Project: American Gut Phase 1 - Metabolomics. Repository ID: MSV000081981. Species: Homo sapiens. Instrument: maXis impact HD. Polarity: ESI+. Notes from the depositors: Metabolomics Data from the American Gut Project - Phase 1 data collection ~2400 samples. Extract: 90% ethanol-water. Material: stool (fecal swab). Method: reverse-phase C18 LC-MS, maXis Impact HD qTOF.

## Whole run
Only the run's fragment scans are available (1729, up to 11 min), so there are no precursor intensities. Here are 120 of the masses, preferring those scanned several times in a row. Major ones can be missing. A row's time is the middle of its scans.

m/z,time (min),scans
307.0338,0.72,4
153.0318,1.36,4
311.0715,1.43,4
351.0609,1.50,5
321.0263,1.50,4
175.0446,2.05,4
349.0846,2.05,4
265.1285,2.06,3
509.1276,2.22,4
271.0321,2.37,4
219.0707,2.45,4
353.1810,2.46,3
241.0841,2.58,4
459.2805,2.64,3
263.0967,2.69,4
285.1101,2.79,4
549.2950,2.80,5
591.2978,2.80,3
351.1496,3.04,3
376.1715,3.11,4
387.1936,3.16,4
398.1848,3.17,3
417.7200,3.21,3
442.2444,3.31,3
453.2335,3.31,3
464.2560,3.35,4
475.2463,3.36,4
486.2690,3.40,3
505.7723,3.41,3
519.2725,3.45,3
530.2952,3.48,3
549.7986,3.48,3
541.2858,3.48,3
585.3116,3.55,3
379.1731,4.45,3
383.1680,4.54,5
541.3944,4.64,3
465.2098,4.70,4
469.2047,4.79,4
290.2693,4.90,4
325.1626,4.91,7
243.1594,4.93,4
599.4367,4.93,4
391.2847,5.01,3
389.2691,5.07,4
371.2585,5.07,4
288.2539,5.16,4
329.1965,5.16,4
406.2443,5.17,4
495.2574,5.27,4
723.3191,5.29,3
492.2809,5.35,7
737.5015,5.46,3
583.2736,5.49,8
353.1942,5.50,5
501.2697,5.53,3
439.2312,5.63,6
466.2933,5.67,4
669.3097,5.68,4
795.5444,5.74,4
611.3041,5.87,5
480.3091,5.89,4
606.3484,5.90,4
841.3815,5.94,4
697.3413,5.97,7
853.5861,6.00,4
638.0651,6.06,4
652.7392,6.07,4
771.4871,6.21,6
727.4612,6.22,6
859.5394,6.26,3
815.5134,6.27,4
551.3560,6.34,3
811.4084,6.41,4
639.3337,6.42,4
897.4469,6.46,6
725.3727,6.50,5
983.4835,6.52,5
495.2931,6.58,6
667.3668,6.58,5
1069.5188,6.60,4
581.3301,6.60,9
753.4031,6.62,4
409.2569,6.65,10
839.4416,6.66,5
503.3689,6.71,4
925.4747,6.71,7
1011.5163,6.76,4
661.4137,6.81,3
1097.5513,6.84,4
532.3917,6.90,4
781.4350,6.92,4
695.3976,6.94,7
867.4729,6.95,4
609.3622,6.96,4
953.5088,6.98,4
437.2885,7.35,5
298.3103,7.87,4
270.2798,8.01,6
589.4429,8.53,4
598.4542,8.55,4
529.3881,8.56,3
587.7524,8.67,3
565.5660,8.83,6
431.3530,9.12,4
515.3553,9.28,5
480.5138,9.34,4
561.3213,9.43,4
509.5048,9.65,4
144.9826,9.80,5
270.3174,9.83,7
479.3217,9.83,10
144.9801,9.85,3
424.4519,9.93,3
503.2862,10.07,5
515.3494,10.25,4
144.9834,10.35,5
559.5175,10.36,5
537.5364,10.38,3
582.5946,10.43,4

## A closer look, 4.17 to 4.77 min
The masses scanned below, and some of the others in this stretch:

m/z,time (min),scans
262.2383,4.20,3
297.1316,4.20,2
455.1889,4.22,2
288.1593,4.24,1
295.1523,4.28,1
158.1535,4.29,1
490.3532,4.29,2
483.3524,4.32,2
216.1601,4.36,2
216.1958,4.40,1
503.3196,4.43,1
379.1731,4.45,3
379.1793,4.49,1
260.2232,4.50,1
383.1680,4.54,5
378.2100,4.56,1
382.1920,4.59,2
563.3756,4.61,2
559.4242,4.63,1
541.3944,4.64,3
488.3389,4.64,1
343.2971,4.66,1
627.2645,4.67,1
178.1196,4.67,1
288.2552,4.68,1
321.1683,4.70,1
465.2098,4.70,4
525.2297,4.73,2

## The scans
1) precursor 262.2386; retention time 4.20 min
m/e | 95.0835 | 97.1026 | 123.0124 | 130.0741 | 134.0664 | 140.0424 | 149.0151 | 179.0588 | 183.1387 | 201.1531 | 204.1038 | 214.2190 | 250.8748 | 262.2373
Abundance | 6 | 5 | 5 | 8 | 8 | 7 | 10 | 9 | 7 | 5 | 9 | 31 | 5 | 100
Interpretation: The ion is C14H32NO3+. This scan alone may not settle the call.

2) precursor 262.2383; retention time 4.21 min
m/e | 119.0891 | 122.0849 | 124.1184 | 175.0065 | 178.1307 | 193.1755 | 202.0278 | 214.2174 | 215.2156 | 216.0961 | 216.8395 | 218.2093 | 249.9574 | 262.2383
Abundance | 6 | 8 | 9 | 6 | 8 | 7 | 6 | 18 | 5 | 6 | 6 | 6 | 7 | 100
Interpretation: The ion is C14H32NO3+. This scan alone may not settle the call.

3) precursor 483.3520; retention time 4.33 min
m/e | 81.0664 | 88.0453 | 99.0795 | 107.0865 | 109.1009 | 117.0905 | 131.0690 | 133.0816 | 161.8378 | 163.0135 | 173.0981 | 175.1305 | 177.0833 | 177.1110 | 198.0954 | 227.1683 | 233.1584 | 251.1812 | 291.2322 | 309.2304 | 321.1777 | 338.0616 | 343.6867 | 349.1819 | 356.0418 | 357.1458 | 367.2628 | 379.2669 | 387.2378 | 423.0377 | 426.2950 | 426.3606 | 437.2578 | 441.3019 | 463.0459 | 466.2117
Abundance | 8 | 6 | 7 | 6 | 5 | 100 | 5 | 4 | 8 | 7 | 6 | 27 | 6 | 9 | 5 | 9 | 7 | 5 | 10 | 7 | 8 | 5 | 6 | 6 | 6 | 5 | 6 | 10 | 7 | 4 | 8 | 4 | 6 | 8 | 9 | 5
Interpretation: [M+H]+ of C24H50O9; best candidate, uncertain: PPG (8), CC(O)COC(C)COC(C)COC(C)COC(C)COC(C)COC(C)COC(C)CO.
Possible structures for C24H50O9 [M+H]+ (probability):
PPG (8), CC(O)COC(C)COC(C)COC(C)COC(C)COC(C)COC(C)COC(C)CO: 63%
CC(O)COC(C)COC(C)COC(C)COCC(C)OCC(C)OCC(C)OCC(C)O: 3%
other: 34%
Assigned peaks:
379.2669 C19H39O7+
177.1110 C8H17O4+
117.0905 C6H13O2+
109.1009 C8H13+
99.0795 C6H11O+

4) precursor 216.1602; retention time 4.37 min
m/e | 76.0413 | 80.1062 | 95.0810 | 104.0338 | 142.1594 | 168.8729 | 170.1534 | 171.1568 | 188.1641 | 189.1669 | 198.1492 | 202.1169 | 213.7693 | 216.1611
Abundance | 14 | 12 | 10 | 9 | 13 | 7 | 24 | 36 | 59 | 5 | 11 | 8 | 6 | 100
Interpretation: Mass differences fit H2O to 198.1492, CO to 188.1641, CH2O2 to 170.1534, C2H2O3 to 142.1594. By mass alone: 142.1594 C9H20N+, 104.0338 C3H6NO3+.

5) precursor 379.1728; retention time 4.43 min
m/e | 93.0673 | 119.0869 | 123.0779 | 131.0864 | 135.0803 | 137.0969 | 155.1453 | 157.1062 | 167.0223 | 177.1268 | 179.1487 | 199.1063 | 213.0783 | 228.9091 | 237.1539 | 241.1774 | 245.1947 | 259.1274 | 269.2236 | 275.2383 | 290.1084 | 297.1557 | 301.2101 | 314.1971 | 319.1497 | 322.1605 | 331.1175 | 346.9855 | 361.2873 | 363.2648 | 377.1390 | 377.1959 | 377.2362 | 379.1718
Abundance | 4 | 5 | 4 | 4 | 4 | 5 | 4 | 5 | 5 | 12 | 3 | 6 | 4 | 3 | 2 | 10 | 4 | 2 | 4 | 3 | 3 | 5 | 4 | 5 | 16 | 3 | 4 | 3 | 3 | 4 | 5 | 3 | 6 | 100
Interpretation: Tentative composition C18H28NaO7+.

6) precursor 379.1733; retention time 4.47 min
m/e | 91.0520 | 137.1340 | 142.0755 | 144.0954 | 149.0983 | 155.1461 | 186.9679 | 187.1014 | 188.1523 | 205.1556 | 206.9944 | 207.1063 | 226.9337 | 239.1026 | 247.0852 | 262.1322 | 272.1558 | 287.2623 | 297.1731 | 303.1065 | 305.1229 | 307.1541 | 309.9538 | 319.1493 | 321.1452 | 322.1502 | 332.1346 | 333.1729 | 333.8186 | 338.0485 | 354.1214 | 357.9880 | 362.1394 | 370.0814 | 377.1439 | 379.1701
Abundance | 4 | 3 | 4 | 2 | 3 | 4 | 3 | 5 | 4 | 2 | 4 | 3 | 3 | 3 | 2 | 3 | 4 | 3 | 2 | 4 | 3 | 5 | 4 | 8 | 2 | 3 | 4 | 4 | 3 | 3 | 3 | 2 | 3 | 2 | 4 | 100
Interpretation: Tentative composition C18H28NaO7+. This scan alone may not settle the call.

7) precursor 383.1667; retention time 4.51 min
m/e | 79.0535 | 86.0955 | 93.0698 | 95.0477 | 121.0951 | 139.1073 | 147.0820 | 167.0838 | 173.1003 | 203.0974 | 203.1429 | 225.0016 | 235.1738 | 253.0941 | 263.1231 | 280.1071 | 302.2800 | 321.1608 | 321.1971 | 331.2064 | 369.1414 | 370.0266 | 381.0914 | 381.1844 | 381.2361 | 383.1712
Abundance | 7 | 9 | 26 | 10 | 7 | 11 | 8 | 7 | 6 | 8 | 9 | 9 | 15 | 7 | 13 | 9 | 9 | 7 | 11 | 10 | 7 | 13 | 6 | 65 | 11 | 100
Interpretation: By mass alone: 93.0698 C7H9+, 86.0955 C5H12N+, 79.0535 C6H7+.

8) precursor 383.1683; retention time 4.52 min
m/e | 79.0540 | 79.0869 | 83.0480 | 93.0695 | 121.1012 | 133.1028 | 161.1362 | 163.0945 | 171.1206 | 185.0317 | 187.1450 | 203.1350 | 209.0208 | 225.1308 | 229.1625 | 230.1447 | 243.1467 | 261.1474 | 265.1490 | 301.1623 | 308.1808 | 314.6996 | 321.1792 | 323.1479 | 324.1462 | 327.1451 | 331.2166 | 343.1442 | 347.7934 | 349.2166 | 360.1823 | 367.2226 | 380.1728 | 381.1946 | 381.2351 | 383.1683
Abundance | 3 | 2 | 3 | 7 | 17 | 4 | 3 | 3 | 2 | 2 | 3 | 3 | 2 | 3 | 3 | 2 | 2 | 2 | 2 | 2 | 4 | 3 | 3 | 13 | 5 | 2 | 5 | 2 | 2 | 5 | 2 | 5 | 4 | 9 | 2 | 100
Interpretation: Tentative composition C17H28NaO8+. This scan alone may not settle the call.

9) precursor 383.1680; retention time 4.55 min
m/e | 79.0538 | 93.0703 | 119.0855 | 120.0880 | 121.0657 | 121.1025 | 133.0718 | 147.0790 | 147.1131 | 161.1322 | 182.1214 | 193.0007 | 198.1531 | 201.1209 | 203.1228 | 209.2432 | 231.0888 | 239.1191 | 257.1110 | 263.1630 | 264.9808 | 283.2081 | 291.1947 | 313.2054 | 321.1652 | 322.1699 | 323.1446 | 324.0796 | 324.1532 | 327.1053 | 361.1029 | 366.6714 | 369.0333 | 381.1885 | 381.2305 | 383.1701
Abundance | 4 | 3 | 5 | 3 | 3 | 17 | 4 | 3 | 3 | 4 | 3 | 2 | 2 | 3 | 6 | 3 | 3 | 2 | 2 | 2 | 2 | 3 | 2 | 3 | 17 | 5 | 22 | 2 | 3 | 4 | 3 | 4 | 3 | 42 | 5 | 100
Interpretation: By mass alone: 161.1322 C12H17+, 119.0855 C9H11+, 93.0703 C7H9+, 79.0538 C6H7+.

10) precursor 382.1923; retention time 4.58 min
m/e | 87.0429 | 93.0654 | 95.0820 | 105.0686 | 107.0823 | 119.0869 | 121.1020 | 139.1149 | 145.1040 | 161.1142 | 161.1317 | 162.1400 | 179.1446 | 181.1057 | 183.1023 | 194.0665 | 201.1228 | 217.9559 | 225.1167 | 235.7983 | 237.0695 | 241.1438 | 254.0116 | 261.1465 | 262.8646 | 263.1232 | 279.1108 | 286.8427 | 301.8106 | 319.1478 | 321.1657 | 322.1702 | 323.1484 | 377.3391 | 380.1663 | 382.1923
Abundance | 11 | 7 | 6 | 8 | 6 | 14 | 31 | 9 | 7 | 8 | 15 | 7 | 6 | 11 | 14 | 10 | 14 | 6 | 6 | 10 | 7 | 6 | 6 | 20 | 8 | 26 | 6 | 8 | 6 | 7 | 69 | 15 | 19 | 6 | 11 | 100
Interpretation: By mass alone: 161.1317 C12H17+, 87.0429 C4H7O2+.

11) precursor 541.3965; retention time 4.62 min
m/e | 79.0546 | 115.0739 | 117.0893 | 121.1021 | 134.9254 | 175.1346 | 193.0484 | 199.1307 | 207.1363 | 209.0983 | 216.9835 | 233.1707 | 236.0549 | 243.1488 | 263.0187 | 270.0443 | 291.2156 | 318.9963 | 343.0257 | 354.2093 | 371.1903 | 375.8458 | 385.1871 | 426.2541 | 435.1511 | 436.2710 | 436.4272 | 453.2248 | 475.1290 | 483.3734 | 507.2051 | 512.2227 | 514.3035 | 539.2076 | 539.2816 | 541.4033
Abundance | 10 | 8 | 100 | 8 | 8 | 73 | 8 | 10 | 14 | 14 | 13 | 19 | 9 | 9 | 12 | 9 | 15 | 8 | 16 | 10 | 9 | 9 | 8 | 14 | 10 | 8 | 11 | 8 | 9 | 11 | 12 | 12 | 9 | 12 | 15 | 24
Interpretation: Tentative composition C27H57O10+. Some main peaks are unassigned, so the spectrum may be mixed.

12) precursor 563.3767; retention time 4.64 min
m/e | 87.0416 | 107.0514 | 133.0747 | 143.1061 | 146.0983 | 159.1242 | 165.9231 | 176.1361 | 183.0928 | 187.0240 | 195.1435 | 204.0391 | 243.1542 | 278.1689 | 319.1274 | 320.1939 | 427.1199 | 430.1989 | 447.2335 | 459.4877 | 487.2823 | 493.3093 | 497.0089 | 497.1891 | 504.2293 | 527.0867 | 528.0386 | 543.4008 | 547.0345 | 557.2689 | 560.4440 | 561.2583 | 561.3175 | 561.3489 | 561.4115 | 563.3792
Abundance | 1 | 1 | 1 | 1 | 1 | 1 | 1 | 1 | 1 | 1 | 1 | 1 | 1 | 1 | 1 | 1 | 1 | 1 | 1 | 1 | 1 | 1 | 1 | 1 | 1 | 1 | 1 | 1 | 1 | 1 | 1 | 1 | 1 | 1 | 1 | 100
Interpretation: The ion is C27H56NaO10+. Another ion of the same compound would help confirm this.

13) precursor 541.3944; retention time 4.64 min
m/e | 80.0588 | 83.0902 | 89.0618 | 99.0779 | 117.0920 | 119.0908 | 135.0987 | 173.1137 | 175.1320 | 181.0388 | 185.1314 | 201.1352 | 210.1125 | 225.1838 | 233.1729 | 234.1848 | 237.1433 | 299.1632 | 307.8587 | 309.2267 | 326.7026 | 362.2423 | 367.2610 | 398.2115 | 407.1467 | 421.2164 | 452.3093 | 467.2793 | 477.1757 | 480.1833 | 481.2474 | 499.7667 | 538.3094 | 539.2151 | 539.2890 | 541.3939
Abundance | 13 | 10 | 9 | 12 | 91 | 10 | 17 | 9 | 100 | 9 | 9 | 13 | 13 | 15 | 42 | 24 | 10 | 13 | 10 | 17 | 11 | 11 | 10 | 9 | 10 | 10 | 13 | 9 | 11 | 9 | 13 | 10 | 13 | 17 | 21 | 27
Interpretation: [M+H]+ of C27H56O10, probably PPG (9), CC(O)COC(C)COC(C)COC(C)COC(C)COC(C)COC(C)COC(C)COC(C)CO.

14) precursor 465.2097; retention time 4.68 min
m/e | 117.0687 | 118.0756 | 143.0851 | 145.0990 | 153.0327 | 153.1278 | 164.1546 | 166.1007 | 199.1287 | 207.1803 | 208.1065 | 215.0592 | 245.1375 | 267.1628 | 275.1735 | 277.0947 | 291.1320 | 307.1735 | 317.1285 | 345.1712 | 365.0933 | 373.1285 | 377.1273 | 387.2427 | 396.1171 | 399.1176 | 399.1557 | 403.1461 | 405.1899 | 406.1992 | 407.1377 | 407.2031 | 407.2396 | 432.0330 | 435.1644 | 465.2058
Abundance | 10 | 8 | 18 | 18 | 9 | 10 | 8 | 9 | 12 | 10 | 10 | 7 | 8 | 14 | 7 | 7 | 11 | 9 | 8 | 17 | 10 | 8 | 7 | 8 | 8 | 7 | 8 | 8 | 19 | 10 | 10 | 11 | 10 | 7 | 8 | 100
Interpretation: Tentative composition C22H34NaO9+. This scan alone may not settle the call.

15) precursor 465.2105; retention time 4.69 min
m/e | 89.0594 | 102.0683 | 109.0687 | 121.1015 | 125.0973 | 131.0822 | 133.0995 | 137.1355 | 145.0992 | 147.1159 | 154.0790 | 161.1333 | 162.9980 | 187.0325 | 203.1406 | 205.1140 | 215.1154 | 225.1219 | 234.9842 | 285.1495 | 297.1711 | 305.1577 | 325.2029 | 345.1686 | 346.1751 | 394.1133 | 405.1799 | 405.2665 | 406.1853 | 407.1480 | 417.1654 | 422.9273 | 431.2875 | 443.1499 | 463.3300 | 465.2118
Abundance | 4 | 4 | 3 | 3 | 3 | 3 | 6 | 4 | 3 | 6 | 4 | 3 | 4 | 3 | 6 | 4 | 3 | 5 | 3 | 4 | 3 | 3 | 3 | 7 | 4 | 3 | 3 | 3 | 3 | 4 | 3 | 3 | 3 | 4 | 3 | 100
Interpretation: Tentative composition C22H34NaO9+. This scan alone may not settle the call.

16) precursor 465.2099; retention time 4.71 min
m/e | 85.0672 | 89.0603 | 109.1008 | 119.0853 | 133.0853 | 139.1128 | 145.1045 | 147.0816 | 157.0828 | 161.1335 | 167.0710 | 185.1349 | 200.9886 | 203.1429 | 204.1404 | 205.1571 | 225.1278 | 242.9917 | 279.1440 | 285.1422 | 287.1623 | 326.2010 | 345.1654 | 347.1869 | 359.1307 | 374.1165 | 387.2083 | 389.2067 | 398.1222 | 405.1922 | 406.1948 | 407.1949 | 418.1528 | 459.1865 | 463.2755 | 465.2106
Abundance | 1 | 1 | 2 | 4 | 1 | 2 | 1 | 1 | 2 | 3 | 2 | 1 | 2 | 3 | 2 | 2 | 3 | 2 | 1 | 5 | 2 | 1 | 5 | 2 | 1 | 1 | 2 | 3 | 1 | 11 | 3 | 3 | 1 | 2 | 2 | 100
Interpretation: Tentative composition C22H34NaO9+.

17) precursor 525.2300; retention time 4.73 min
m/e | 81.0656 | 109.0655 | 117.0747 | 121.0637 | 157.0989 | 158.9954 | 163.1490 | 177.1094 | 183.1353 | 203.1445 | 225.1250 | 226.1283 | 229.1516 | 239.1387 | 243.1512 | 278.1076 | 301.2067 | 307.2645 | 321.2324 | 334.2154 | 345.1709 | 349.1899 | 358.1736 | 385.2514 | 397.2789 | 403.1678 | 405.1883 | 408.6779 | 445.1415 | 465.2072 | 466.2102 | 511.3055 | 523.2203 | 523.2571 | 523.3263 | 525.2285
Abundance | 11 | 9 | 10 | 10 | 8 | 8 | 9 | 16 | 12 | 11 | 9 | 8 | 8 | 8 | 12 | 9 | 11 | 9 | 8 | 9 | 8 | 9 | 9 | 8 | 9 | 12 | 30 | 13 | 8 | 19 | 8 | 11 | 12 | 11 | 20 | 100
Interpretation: Tentative composition C24H38NaO11+. This scan alone may not settle the call.

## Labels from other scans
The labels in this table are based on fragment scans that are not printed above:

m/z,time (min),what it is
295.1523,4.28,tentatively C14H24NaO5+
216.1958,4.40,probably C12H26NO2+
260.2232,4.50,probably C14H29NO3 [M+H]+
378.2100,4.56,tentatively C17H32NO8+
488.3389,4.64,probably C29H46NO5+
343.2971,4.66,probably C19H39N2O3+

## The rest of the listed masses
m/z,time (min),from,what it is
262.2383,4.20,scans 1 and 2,probably C14H32NO3+
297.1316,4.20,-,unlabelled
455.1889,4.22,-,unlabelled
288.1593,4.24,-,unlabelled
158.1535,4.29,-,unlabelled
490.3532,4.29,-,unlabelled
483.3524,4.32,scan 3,"tentatively PPG (8), C24H50O9 [M+H]+, usually a lab contaminant"
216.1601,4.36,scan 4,unlabelled
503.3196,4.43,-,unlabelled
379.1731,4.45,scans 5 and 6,tentatively C18H28NaO7+
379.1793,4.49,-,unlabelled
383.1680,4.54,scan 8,tentatively C17H28NaO8+
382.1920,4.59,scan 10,unlabelled
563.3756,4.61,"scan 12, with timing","probably [M+Na]+ of the molecule that gives 541.3944 (likely PPG (9)), usually a lab contaminant"
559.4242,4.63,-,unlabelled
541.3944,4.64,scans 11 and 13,"likely PPG (9), C27H56O10 [M+H]+, usually a lab contaminant"
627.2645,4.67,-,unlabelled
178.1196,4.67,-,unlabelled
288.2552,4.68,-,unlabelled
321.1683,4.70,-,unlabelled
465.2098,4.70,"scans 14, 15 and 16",tentatively C22H34NaO9+
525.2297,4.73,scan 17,tentatively C24H38NaO11+

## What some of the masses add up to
- At 4.64 min, 2 masses probably come from one molecule, likely PPG (9) (C27H56O10), usually a lab contaminant: 541.3944 [M+H]+ and 563.3756 [M+Na]+.